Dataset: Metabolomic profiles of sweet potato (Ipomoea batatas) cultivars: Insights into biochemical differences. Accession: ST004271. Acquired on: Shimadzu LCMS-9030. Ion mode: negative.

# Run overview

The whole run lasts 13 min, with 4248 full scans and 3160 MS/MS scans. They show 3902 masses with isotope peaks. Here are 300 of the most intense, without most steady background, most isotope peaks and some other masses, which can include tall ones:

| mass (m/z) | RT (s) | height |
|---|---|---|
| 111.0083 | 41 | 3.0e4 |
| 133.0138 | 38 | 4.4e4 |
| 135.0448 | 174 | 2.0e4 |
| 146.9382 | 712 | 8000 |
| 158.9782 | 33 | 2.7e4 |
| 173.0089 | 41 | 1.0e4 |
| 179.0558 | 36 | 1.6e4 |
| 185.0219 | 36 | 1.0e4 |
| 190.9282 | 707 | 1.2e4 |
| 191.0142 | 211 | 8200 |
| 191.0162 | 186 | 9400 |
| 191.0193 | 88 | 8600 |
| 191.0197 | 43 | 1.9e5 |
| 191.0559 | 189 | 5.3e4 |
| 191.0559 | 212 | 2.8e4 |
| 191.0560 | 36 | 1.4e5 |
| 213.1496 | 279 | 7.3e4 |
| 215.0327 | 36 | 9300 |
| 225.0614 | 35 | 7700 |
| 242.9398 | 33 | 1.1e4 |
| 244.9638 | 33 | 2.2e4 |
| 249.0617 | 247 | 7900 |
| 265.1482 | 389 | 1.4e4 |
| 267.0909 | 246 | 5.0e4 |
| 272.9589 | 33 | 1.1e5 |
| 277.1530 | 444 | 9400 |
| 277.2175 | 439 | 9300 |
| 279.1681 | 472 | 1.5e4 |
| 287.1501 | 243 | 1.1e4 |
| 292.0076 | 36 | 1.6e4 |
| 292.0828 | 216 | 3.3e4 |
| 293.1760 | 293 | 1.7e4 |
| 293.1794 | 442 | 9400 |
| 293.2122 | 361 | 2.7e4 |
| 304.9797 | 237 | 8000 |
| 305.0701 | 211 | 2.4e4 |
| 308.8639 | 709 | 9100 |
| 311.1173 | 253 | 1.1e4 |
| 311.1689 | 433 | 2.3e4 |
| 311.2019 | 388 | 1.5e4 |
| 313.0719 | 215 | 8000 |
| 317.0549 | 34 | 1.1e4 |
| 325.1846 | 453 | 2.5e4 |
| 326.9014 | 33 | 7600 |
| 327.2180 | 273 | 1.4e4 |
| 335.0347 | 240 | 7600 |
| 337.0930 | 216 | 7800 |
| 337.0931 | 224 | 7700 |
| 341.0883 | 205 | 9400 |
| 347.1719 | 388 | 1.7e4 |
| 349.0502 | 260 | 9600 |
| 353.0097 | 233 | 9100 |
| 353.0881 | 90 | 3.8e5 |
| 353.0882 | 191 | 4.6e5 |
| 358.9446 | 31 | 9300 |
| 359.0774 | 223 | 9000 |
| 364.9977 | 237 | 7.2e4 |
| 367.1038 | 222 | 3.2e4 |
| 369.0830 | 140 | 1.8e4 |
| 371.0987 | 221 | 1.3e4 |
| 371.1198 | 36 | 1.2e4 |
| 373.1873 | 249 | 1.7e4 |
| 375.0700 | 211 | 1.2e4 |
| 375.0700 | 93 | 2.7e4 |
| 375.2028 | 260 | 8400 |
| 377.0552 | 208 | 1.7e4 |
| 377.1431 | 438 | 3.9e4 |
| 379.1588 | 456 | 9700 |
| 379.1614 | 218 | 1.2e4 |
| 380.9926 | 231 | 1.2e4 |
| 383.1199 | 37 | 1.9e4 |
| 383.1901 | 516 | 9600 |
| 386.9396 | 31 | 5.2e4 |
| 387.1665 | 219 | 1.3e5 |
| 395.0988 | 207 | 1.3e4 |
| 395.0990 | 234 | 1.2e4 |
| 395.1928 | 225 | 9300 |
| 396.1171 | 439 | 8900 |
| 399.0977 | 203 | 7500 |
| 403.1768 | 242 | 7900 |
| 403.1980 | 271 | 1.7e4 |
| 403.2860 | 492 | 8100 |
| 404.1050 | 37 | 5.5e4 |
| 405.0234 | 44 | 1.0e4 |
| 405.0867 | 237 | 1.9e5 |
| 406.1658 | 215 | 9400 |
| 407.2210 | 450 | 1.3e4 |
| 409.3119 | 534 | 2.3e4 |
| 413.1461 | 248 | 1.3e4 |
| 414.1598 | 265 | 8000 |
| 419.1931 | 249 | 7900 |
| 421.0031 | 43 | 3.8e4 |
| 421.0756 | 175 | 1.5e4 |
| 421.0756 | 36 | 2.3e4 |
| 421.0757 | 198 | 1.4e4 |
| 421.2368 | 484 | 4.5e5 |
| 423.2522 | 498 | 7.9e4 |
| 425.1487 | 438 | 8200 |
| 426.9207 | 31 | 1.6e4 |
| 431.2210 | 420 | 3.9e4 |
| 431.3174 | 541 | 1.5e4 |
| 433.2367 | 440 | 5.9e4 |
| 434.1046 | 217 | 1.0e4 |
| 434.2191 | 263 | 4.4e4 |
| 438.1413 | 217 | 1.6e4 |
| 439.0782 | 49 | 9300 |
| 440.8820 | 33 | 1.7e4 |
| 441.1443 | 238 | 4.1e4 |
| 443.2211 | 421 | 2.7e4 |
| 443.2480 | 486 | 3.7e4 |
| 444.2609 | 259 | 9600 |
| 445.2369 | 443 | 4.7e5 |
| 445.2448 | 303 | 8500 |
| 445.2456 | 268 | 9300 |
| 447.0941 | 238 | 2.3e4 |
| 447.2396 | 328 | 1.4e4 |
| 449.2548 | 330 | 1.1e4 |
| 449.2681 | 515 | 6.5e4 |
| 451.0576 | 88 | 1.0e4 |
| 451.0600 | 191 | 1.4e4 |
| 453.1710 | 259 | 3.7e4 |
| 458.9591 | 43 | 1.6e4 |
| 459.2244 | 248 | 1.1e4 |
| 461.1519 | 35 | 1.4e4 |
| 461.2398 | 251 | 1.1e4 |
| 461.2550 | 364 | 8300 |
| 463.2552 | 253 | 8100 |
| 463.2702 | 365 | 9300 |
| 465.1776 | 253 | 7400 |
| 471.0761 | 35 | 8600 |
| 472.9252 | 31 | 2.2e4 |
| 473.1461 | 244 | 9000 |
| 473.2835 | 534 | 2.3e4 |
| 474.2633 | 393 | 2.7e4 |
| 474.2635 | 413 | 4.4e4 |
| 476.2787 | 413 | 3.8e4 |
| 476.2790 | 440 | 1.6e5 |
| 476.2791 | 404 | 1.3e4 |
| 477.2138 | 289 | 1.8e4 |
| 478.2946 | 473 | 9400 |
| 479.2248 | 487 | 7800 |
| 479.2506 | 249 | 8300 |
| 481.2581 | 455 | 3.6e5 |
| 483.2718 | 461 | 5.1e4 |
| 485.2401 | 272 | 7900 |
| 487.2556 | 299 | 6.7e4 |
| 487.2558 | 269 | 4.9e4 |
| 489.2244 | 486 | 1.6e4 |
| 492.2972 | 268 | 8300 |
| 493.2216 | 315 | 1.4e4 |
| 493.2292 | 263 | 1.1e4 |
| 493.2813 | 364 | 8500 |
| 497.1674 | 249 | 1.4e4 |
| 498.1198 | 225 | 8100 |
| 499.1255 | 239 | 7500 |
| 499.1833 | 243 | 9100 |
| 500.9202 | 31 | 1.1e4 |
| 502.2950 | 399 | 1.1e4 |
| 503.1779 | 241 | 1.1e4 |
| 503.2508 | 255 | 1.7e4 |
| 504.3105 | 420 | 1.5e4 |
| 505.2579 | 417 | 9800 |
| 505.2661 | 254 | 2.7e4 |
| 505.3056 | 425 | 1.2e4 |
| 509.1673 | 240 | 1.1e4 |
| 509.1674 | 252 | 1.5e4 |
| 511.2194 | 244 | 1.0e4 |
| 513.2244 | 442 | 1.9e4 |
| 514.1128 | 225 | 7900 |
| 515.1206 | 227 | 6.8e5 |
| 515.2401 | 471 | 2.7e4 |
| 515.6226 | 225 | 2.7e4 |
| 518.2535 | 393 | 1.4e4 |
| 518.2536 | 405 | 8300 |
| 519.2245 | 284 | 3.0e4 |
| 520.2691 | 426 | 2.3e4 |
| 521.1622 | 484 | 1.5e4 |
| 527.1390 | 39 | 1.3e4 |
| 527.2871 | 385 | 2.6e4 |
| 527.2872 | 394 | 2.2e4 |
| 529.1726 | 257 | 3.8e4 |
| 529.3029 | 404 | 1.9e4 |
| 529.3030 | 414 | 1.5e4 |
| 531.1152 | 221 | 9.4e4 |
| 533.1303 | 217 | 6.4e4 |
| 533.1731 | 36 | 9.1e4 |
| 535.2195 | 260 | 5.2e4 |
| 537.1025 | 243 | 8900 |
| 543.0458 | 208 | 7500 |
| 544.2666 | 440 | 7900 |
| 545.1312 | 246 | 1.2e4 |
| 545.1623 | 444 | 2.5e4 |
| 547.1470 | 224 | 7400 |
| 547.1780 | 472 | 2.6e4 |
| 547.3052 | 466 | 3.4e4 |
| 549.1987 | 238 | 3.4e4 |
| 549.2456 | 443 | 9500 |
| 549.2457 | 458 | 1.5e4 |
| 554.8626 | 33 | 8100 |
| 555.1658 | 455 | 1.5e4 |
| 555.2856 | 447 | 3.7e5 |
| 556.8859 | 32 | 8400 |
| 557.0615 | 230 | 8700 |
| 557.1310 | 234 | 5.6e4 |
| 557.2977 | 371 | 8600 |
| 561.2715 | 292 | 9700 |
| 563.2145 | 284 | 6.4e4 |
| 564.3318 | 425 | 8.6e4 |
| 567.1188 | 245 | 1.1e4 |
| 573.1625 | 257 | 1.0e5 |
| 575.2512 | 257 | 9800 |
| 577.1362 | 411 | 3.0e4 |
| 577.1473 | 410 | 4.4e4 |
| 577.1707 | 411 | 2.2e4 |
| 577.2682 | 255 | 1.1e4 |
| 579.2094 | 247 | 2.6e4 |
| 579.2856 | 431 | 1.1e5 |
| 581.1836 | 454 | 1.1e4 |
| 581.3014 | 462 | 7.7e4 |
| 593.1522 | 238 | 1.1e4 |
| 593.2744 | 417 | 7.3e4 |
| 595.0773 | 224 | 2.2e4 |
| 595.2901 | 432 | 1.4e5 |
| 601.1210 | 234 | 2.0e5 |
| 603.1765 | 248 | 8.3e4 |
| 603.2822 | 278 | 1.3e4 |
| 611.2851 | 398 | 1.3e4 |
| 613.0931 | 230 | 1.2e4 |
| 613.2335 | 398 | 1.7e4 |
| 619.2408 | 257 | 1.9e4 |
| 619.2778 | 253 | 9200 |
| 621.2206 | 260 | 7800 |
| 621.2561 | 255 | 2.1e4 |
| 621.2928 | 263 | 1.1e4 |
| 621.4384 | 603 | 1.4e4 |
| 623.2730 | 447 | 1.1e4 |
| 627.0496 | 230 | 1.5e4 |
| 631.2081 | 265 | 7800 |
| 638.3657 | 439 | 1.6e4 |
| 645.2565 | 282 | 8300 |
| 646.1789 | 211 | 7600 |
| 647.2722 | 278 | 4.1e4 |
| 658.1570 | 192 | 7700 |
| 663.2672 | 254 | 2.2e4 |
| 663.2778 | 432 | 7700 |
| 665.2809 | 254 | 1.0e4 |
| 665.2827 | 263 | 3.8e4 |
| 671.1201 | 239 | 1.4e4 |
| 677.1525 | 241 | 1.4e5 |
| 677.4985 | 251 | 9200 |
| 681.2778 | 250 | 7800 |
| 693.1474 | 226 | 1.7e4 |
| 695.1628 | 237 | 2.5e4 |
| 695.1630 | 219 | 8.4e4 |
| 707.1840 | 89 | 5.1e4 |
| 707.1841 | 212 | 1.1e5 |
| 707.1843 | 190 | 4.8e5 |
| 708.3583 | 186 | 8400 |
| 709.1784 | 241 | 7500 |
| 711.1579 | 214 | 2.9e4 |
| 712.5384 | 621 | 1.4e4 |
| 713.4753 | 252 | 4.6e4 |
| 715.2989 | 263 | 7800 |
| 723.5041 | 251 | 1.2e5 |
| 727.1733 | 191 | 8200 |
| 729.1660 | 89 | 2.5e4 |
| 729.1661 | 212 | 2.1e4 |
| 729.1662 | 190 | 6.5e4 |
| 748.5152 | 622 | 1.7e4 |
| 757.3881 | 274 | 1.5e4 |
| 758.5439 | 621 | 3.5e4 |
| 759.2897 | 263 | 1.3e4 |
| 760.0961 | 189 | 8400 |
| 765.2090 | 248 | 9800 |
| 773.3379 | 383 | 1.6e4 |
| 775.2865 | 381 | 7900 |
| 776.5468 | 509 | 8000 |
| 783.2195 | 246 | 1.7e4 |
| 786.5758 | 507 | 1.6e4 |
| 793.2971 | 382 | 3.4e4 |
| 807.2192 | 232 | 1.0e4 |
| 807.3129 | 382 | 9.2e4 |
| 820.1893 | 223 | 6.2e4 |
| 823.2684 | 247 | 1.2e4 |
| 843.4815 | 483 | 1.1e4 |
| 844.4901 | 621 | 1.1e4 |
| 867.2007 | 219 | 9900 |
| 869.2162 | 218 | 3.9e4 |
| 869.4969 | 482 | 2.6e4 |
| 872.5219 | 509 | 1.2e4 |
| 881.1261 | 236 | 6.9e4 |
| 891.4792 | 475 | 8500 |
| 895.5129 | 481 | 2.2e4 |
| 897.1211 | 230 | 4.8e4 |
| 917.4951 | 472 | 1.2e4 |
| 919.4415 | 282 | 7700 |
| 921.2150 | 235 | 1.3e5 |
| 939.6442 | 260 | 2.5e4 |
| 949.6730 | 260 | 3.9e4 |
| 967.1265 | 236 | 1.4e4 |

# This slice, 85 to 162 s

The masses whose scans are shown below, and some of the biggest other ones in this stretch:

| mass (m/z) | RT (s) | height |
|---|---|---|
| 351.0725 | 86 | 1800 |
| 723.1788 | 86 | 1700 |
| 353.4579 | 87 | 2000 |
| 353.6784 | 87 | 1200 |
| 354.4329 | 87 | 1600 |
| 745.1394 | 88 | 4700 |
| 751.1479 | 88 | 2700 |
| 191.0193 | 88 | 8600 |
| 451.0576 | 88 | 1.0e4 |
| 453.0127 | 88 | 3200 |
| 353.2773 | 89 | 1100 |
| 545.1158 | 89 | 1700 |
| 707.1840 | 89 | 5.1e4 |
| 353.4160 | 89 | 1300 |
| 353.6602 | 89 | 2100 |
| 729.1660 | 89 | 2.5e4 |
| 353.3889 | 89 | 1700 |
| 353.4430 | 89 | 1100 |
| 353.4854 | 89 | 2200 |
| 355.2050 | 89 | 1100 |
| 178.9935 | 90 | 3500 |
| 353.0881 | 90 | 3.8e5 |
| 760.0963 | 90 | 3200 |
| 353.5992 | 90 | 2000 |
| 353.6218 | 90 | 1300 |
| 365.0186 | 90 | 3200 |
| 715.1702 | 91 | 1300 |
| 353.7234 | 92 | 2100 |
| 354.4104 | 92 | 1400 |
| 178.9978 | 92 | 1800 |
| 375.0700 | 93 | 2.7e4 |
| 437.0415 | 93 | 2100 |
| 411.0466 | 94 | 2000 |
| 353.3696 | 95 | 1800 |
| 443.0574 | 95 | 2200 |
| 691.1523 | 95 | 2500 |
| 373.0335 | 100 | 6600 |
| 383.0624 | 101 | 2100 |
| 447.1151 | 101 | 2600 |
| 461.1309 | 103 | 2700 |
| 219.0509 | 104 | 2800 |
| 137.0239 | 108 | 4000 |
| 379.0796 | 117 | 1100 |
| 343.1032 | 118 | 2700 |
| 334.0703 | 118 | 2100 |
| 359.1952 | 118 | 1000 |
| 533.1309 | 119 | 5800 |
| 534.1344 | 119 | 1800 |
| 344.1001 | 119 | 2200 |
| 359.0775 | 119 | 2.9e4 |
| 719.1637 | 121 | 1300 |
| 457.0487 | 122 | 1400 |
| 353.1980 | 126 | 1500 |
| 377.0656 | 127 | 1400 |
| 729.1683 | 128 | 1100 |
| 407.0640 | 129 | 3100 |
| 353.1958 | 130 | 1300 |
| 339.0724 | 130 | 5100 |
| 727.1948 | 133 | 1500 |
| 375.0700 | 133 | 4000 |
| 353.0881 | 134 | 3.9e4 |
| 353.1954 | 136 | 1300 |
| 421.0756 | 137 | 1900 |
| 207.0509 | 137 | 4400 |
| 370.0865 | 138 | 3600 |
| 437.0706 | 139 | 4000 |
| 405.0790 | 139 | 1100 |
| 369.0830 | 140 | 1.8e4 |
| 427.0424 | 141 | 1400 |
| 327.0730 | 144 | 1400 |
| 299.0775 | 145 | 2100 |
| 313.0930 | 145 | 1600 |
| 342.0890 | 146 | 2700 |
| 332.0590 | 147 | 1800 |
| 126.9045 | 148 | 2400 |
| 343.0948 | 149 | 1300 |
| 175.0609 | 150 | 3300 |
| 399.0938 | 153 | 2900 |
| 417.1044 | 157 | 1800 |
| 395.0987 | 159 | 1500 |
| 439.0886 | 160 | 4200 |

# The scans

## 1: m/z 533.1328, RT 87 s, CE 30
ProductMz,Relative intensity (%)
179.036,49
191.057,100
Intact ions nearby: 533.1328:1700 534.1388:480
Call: Ion C25H25O13-, likely [M-H]- of C25H26O13; structure open. Class: Organooxygen compounds.
Peaks: 191.057 C7H11O6-

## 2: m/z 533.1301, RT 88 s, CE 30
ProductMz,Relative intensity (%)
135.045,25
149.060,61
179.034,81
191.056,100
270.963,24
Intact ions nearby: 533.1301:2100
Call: Ion C25H25O13-, likely [M-H]- of C25H26O13; structure open. Class: Organooxygen compounds.
Peaks: 191.056 C7H11O6- | 179.034 C9H7O4- | 149.060 C9H9O2- | 135.045 C8H7O2-

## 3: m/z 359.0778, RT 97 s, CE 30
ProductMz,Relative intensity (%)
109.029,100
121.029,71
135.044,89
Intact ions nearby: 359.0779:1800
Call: Ion formula C18H15O8-; adduct and structure open.
Peaks: 135.044 C8H7O2- | 121.029 C7H5O2- | 109.029 C6H5O2-
Structure candidates for C18H16O8 [M-H]-, most likely first: COC(=O)C1=COC(=O)C2C1C(=O)C(OC(=O)c1ccccc1)C2(C)O 0.24 | O=C(O)C(O)(Cc1ccc(O)c(O)c1)C(=O)C=Cc1ccc(O)c(O)c1 0.06 | none of these 0.70

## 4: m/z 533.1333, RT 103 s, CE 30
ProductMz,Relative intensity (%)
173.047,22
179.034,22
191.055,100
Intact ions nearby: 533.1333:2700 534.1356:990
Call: Ion C25H25O13-, likely [M-H]- of C25H26O13; structure open. Class: Organooxygen compounds.
Peaks: 191.055 C7H11O6- | 179.034 C9H7O4-

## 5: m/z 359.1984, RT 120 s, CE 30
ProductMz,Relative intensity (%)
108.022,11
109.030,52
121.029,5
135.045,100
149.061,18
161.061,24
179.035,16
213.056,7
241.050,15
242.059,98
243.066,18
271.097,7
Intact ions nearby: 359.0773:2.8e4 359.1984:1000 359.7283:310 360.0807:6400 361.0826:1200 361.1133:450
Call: Ion C20H27N2O4-, likely [M-H]- of C20H28N2O4; structure open. The spectrum may be mixed.
Peaks: 271.097 C16H15O4- loss of C4H12N2 | 243.066 C14H11O4- | 242.059 C14H10O4-• | 213.056 C13H9O3- | 179.035 C9H7O4- | 161.061 C10H9O2- | 149.061 C9H9O2- | 135.045 C8H7O2- | 121.029 C7H5O2- | 109.030 C6H5O2- | 108.022 C6H4O2-•

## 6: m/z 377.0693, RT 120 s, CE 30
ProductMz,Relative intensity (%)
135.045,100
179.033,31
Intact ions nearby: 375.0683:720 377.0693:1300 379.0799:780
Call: Tentative composition C18H15O9-. The selected precursor is its M+2 isotope peak.

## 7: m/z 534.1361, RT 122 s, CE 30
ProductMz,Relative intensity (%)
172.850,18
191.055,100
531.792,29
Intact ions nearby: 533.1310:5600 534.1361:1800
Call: Ion C25H25O13-, likely [M-H]- of C25H26O13; structure open. The selected precursor is its M+1 isotope peak.

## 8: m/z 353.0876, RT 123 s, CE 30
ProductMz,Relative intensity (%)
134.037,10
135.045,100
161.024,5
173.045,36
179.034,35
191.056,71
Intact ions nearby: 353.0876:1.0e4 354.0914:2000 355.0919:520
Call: Ion formula C16H17O9-; adduct and structure open. Class: Cinnamic acids and derivatives.
Peaks: 191.056 C7H11O6- | 179.034 C9H7O4- | 173.045 C7H9O5- | 161.024 C9H5O3- | 135.045 C8H7O2- | 134.037 C8H6O2-•

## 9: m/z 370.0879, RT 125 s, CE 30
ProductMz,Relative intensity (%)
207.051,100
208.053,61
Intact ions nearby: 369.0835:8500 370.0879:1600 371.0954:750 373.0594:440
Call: Tentative composition C18H16N3O4S-. Much of the strong signal is not assigned to this ion.

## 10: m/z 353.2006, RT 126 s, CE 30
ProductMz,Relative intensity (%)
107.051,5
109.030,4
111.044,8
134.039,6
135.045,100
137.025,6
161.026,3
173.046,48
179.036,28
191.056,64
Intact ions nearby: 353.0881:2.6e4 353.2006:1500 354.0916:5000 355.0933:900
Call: Candidate ion formulas, none certain: C16H33O6S- 0.41. The spectrum may be mixed.

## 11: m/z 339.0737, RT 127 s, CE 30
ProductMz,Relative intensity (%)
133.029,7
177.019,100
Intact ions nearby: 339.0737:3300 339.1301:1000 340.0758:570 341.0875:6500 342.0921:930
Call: Tentatively Esculin, O=c1ccc2cc(OC3OC(CO)C(O)C(O)C3O)c(O)cc2o1 or a related isomer (C15H16O9, [M-H]-). Class: Coumarins and derivatives.
Peaks: 177.019 C9H5O4- | 133.029 C8H5O2-

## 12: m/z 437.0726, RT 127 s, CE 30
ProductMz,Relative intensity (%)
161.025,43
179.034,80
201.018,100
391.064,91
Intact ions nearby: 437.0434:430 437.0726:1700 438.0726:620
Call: Tentative composition C17H18NaO12-. Another ion of the same compound would help confirm this.
Peaks: 391.064 C16H16NaO10- loss of CH2O2 | 179.034 C9H7O4- | 161.025 C9H5O3-

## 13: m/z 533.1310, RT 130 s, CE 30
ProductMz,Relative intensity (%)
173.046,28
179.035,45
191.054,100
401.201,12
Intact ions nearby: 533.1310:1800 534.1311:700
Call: Ion formula C25H25O13-; adduct and structure open. A better scan would help confirm this. Much of the strong signal is not assigned to this ion.

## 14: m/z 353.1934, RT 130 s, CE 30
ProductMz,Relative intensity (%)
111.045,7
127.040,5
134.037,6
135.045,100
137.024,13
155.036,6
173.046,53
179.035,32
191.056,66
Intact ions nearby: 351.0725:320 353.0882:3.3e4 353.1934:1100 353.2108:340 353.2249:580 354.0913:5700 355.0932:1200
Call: By mass alone: 127.040 C6H7O3-, 111.045 C6H7O2-. The spectrum may be mixed.

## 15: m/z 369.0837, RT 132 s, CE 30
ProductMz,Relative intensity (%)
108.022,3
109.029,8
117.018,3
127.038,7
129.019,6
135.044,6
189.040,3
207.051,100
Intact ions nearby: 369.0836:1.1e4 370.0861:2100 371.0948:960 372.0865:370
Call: Ion C16H17O10-, likely [M-H]- of C16H18O10; structure open.
Peaks: 207.051 C7H11O7- | 129.019 C5H5O4- | 109.029 C6H5O2-
Structure candidates for C16H18O10 [M-H]-, most likely first: O=C(C=Cc1ccc(O)c(O)c1)OC1CC(O)(C(=O)O)C(O)C(O)C1O 0.13 | O=C(C=Cc1ccc(O)c(O)c1)OC1C(O)C(O)CC(O)(C(=O)O)C1O (in silico) 0.06 | none of these 0.81

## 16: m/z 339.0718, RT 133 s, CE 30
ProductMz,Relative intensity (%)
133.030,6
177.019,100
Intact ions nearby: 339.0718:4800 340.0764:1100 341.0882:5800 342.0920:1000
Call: Tentatively Esculin, O=c1ccc2cc(OC3OC(CO)C(O)C(O)C3O)c(O)cc2o1 or a related isomer (C15H16O9, [M-H]-). Class: Coumarins and derivatives.
Peaks: 177.019 C9H5O4- | 133.030 C8H5O2-

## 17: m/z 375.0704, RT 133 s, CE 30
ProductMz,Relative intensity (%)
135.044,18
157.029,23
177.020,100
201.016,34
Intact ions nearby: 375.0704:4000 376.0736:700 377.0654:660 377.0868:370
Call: [M+Na-2H]- of C16H18O9; best candidate, uncertain: Cryptochlorogenic acid, O=C(C=Cc1ccc(O)c(O)c1)OC1C(O)CC(O)(C(=O)O)CC1O. Class: Organooxygen compounds. Another ion of the same compound would help confirm this.
Peaks: 201.016 C9H6NaO4- | 177.020 C9H5O4- | 135.044 C8H7O2-

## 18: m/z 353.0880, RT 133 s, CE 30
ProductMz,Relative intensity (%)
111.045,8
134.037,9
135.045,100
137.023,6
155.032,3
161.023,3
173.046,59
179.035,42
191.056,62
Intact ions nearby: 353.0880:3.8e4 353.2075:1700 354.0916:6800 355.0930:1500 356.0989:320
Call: Ion formula C16H17O9-; adduct and structure open. Class: Organooxygen compounds.
Peaks: 191.056 C7H11O6- | 179.035 C9H7O4- | 173.046 C7H9O5- | 137.023 C7H5O3- | 135.045 C8H7O2- | 111.045 C6H7O2-

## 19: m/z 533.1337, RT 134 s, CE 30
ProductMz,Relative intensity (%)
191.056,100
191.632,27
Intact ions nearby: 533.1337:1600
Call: Ion C25H25O13-, likely [M-H]- of C25H26O13; structure open. A better scan would help confirm this.
Peaks: 191.056 C7H11O6-

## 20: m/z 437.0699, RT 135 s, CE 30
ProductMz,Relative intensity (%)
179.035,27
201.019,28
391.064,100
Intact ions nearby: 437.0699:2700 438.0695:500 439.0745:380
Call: Elutes with scan 15, and together they fit one molecule, C16H18O10, as [M-H]- there and [M-H+HCOONa]- here. So this ion is probably C17H18NaO12-.
Peaks: 391.064 C16H16NaO10- loss of CH2O2 | 179.035 C9H7O4-

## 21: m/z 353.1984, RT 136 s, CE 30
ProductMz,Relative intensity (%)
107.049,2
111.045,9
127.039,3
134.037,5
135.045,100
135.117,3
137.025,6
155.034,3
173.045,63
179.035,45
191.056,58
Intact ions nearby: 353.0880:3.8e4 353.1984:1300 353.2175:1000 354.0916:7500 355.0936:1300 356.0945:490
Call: Candidate ion formulas, none certain: C19H29O6- 0.70. Under C19H29O6-: fragments: 191.056 C7H11O6-, 179.035 C9H7O4-, 173.045 C7H9O5-, 137.025 C7H5O3-, 135.045 C8H7O2-, 111.045 C6H7O2-. The spectrum may be mixed.

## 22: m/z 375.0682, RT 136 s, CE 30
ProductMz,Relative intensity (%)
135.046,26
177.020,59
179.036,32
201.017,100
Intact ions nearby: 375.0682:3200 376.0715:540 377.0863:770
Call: [M+Na-2H]- of C16H18O9; best candidate, uncertain: Cryptochlorogenic acid, O=C(C=Cc1ccc(O)c(O)c1)OC1C(O)CC(O)(C(=O)O)CC1O. Class: Organooxygen compounds. Another ion of the same compound would help confirm this.
Peaks: 201.017 C9H6NaO4- | 179.036 C9H7O4- | 177.020 C9H5O4- | 135.046 C8H7O2-

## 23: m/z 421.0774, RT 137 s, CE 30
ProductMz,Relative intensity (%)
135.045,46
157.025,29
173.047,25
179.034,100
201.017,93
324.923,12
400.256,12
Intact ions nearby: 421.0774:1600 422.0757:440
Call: Tentative composition C17H18NaO11-. Another ion of the same compound would help confirm this.
Peaks: 201.017 C9H6NaO4- | 179.034 C9H7O4- | 135.045 C8H7O2-

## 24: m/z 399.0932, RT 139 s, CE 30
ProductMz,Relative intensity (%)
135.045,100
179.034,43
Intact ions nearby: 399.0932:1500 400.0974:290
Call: Tentative composition C17H19O11-.
Peaks: 135.045 C8H7O2-

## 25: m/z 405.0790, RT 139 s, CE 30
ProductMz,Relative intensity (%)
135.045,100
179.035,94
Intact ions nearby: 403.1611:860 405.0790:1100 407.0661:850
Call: Tentative composition C17H18NaO10-. Another ion of the same compound would help confirm this.
Peaks: 179.035 C9H7O4- | 135.045 C8H7O2-

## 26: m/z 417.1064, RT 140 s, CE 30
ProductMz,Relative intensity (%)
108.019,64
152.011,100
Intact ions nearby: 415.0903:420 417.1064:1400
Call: Tentatively O=C(O)c1cc(OC2OCC(O)C(O)C2OC2OCC(O)(CO)C2O)ccc1O or a related isomer (C17H22O12, [M-H]-). Class: Organooxygen compounds.
Peaks: 152.011 C7H4O4-•
Structure candidates for C17H22O12 [M-H]-, most likely first: O=C(O)c1cc(OC2OCC(O)C(O)C2OC2OCC(O)(CO)C2O)ccc1O 0.30 | none of these 0.70

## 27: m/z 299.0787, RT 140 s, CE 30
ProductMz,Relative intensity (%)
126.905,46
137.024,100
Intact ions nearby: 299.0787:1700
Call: Ion C13H15O8-, likely [M-H]- of C13H16O8; structure open. A better scan would help confirm this.
Peaks: 137.024 C7H5O3-
Structure candidates for C13H16O8 [M-H]-, most likely first: glucosyl salicylate, O=C(OC1OC(CO)C(O)C(O)C1O)c1ccccc1O 0.10 | O=C(O)c1cccc(OC2OC(CO)C(O)C(O)C2O)c1 0.03 | 1-(4-Hydroxybenzoyl)glucose, O=C(OC1OC(CO)C(O)C(O)C1O)c1ccc(O)cc1 0.03 | none of these 0.84

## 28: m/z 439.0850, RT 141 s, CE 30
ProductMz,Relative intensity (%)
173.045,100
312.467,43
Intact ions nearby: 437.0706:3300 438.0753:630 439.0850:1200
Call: Tentatively O=C(O)c1cc(OC2OCC(O)C(O)C2OC2OCC(O)(CO)C2O)ccc1O or a related isomer (C17H22O12, [M+Na-2H]-). Class: Organooxygen compounds. Another ion of the same compound would help confirm this.
Peaks: 173.045 C7H9O5-

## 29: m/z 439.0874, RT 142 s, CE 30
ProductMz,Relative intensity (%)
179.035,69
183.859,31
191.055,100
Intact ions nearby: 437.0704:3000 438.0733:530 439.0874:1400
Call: Tentatively O=C(O)c1cc(OC2OCC(O)C(O)C2OC2OCC(O)(CO)C2O)ccc1O or a related isomer (C17H22O12, [M+Na-2H]-). Class: Organooxygen compounds. Another ion of the same compound would help confirm this.
Peaks: 191.055 C7H11O6- | 179.035 C9H7O4-

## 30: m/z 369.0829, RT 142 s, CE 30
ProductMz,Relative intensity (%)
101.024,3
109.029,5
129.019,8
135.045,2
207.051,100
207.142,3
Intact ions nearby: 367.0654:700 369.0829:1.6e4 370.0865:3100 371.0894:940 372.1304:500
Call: Ion C16H17O10-, likely [M-H]- of C16H18O10; structure open.
Peaks: 207.051 C7H11O7- | 129.019 C5H5O4- | 109.029 C6H5O2-
Structure candidates for C16H18O10 [M-H]-, most likely first: O=C(C=Cc1ccc(O)c(O)c1)OC1CC(O)(C(=O)O)C(O)C(O)C1O 0.13 | O=C(C=Cc1ccc(O)c(O)c1)OC1C(O)C(O)CC(O)(C(=O)O)C1O (in silico) 0.06 | none of these 0.81

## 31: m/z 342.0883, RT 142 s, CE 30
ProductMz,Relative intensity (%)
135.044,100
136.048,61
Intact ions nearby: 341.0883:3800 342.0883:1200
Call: [M+HCOO]- of C11H15N5O3S; probably 5'-methylthioadenosine, CSCC1OC(n2cnc3c(N)ncnc32)C(O)C1O or a near isomer. A better scan would help confirm this.
Peaks: 135.044 C8H7O2-

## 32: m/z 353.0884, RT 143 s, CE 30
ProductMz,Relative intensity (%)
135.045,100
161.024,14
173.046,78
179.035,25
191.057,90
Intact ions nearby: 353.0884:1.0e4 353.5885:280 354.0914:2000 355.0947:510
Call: Ion formula C16H17O9-; adduct and structure open. Class: Organooxygen compounds.
Peaks: 179.035 C9H7O4- | 173.046 C7H9O5- | 161.024 C9H5O3- | 135.045 C8H7O2-

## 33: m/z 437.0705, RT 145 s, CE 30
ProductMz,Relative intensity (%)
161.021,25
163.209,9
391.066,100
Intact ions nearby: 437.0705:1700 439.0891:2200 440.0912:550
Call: This mass peaks at the same time as that of scan 15, and together they fit one molecule, C16H18O10, as [M-H]- there and [M-H+HCOONa]- here. So this ion is probably C17H18NaO12-.

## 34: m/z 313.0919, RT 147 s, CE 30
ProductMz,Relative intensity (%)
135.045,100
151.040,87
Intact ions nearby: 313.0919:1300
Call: Ion C14H17O8-, likely [M-H]- of C14H18O8; structure open.
Peaks: 151.040 C8H7O3- | 135.045 C8H7O2-

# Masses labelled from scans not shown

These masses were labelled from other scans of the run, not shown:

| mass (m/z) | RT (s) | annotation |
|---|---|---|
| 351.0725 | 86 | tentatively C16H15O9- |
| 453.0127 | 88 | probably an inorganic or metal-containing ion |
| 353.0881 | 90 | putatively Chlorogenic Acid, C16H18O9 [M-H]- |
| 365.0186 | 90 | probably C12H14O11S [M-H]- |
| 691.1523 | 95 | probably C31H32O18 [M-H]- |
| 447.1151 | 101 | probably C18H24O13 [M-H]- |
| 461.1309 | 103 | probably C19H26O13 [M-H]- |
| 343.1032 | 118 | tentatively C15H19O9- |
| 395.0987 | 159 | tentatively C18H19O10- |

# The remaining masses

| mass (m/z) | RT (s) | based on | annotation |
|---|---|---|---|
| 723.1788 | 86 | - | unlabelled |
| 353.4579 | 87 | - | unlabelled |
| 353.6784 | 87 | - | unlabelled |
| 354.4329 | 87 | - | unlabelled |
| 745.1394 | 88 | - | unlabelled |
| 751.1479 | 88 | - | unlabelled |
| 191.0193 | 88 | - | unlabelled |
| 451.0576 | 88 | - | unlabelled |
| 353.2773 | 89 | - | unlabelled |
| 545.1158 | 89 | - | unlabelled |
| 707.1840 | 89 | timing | probably [2M-H]- of the molecule that gives 353.0881 (putatively Chlorogenic Acid) |
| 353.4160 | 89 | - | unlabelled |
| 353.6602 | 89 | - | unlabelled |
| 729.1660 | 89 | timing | probably [2M+Na-2H]- of the molecule that gives 353.0881 (putatively Chlorogenic Acid) |
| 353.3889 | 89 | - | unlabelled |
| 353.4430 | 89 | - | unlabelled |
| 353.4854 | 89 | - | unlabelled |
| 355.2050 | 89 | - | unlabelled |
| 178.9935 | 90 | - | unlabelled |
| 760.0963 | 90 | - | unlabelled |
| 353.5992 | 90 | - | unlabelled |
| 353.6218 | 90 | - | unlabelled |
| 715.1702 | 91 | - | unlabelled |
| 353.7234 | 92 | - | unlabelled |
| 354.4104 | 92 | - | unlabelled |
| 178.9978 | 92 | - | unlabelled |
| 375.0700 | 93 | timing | probably [M+Na-2H]- of the molecule that gives 353.0881 (putatively Chlorogenic Acid) |
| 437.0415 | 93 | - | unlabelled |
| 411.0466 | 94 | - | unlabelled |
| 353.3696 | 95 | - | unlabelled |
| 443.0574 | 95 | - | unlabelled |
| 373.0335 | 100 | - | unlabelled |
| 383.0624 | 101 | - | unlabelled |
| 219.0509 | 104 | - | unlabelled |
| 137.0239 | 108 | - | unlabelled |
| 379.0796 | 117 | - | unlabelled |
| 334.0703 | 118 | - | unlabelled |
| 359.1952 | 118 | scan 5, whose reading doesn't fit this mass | unlabelled |
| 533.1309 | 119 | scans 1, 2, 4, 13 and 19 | probably C25H26O13 [M-H]- |
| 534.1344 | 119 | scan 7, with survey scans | probably an isotope peak of 533.1309 |
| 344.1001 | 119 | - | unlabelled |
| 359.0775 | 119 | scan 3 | C18H15O8- |
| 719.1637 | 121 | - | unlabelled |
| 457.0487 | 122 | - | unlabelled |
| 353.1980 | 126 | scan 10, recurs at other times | unlabelled (perhaps background, or a peak's tail) |
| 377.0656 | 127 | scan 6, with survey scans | probably an isotope peak of 375.0700 |
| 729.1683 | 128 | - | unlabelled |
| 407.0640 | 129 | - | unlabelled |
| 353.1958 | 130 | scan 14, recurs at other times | unlabelled (perhaps background, or a peak's tail) |
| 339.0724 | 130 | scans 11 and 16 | tentatively Esculin or an isomer, C15H16O9 [M-H]- |
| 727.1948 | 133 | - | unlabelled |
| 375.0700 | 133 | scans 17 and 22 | tentatively Cryptochlorogenic acid, C16H18O9 [M+Na-2H]- |
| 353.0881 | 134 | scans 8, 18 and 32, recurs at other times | C16H17O9- (perhaps background, or a peak's tail) |
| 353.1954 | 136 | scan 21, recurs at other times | unlabelled (perhaps background, or a peak's tail) |
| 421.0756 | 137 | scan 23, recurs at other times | tentatively C17H18NaO11- (perhaps background, or a peak's tail) |
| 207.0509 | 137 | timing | probably an in-source fragment of the molecule that gives 369.0830 (C16H18O10) |
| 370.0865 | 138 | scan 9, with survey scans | probably an isotope peak of 369.0830, and not the ion that its scan alone suggests |
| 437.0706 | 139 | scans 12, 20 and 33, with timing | probably [M-H+HCOONa]- of the molecule that gives 369.0830 (C16H18O10) |
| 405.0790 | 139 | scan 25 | tentatively C17H18NaO10- |
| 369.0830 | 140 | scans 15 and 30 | probably C16H18O10 [M-H]- |
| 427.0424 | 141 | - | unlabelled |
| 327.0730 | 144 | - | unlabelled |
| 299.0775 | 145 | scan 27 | probably C13H16O8 [M-H]- |
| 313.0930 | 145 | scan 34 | probably C14H18O8 [M-H]- |
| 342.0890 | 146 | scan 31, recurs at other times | likely 5'-methylthioadenosine or an isomer, C11H15N5O3S [M+HCOO]- (perhaps background, or a peak's tail) |
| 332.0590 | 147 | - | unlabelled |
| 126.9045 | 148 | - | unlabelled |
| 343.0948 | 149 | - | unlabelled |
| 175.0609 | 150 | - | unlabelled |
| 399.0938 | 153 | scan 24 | tentatively C17H19O11- |
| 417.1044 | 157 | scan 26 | tentatively O=C(O)c1cc(OC2OCC(O)C(O)C2OC2OCC(O)(CO)C2O)ccc1O or an isomer, C17H22O12 [M-H]- |
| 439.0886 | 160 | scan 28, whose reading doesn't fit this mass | unlabelled |

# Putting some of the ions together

- At 90 s, 4 masses probably come from one molecule, putatively Chlorogenic Acid (C16H18O9): 353.0881 [M-H]-, 375.0700 [M+Na-2H]-, 707.1840 [2M-H]- and 729.1660 [2M+Na-2H]-.
- At 140 s, 3 masses probably come from one molecule, C16H18O10: 369.0830 [M-H]-, 437.0706 [M-H+HCOONa]- and 207.0509 fragment.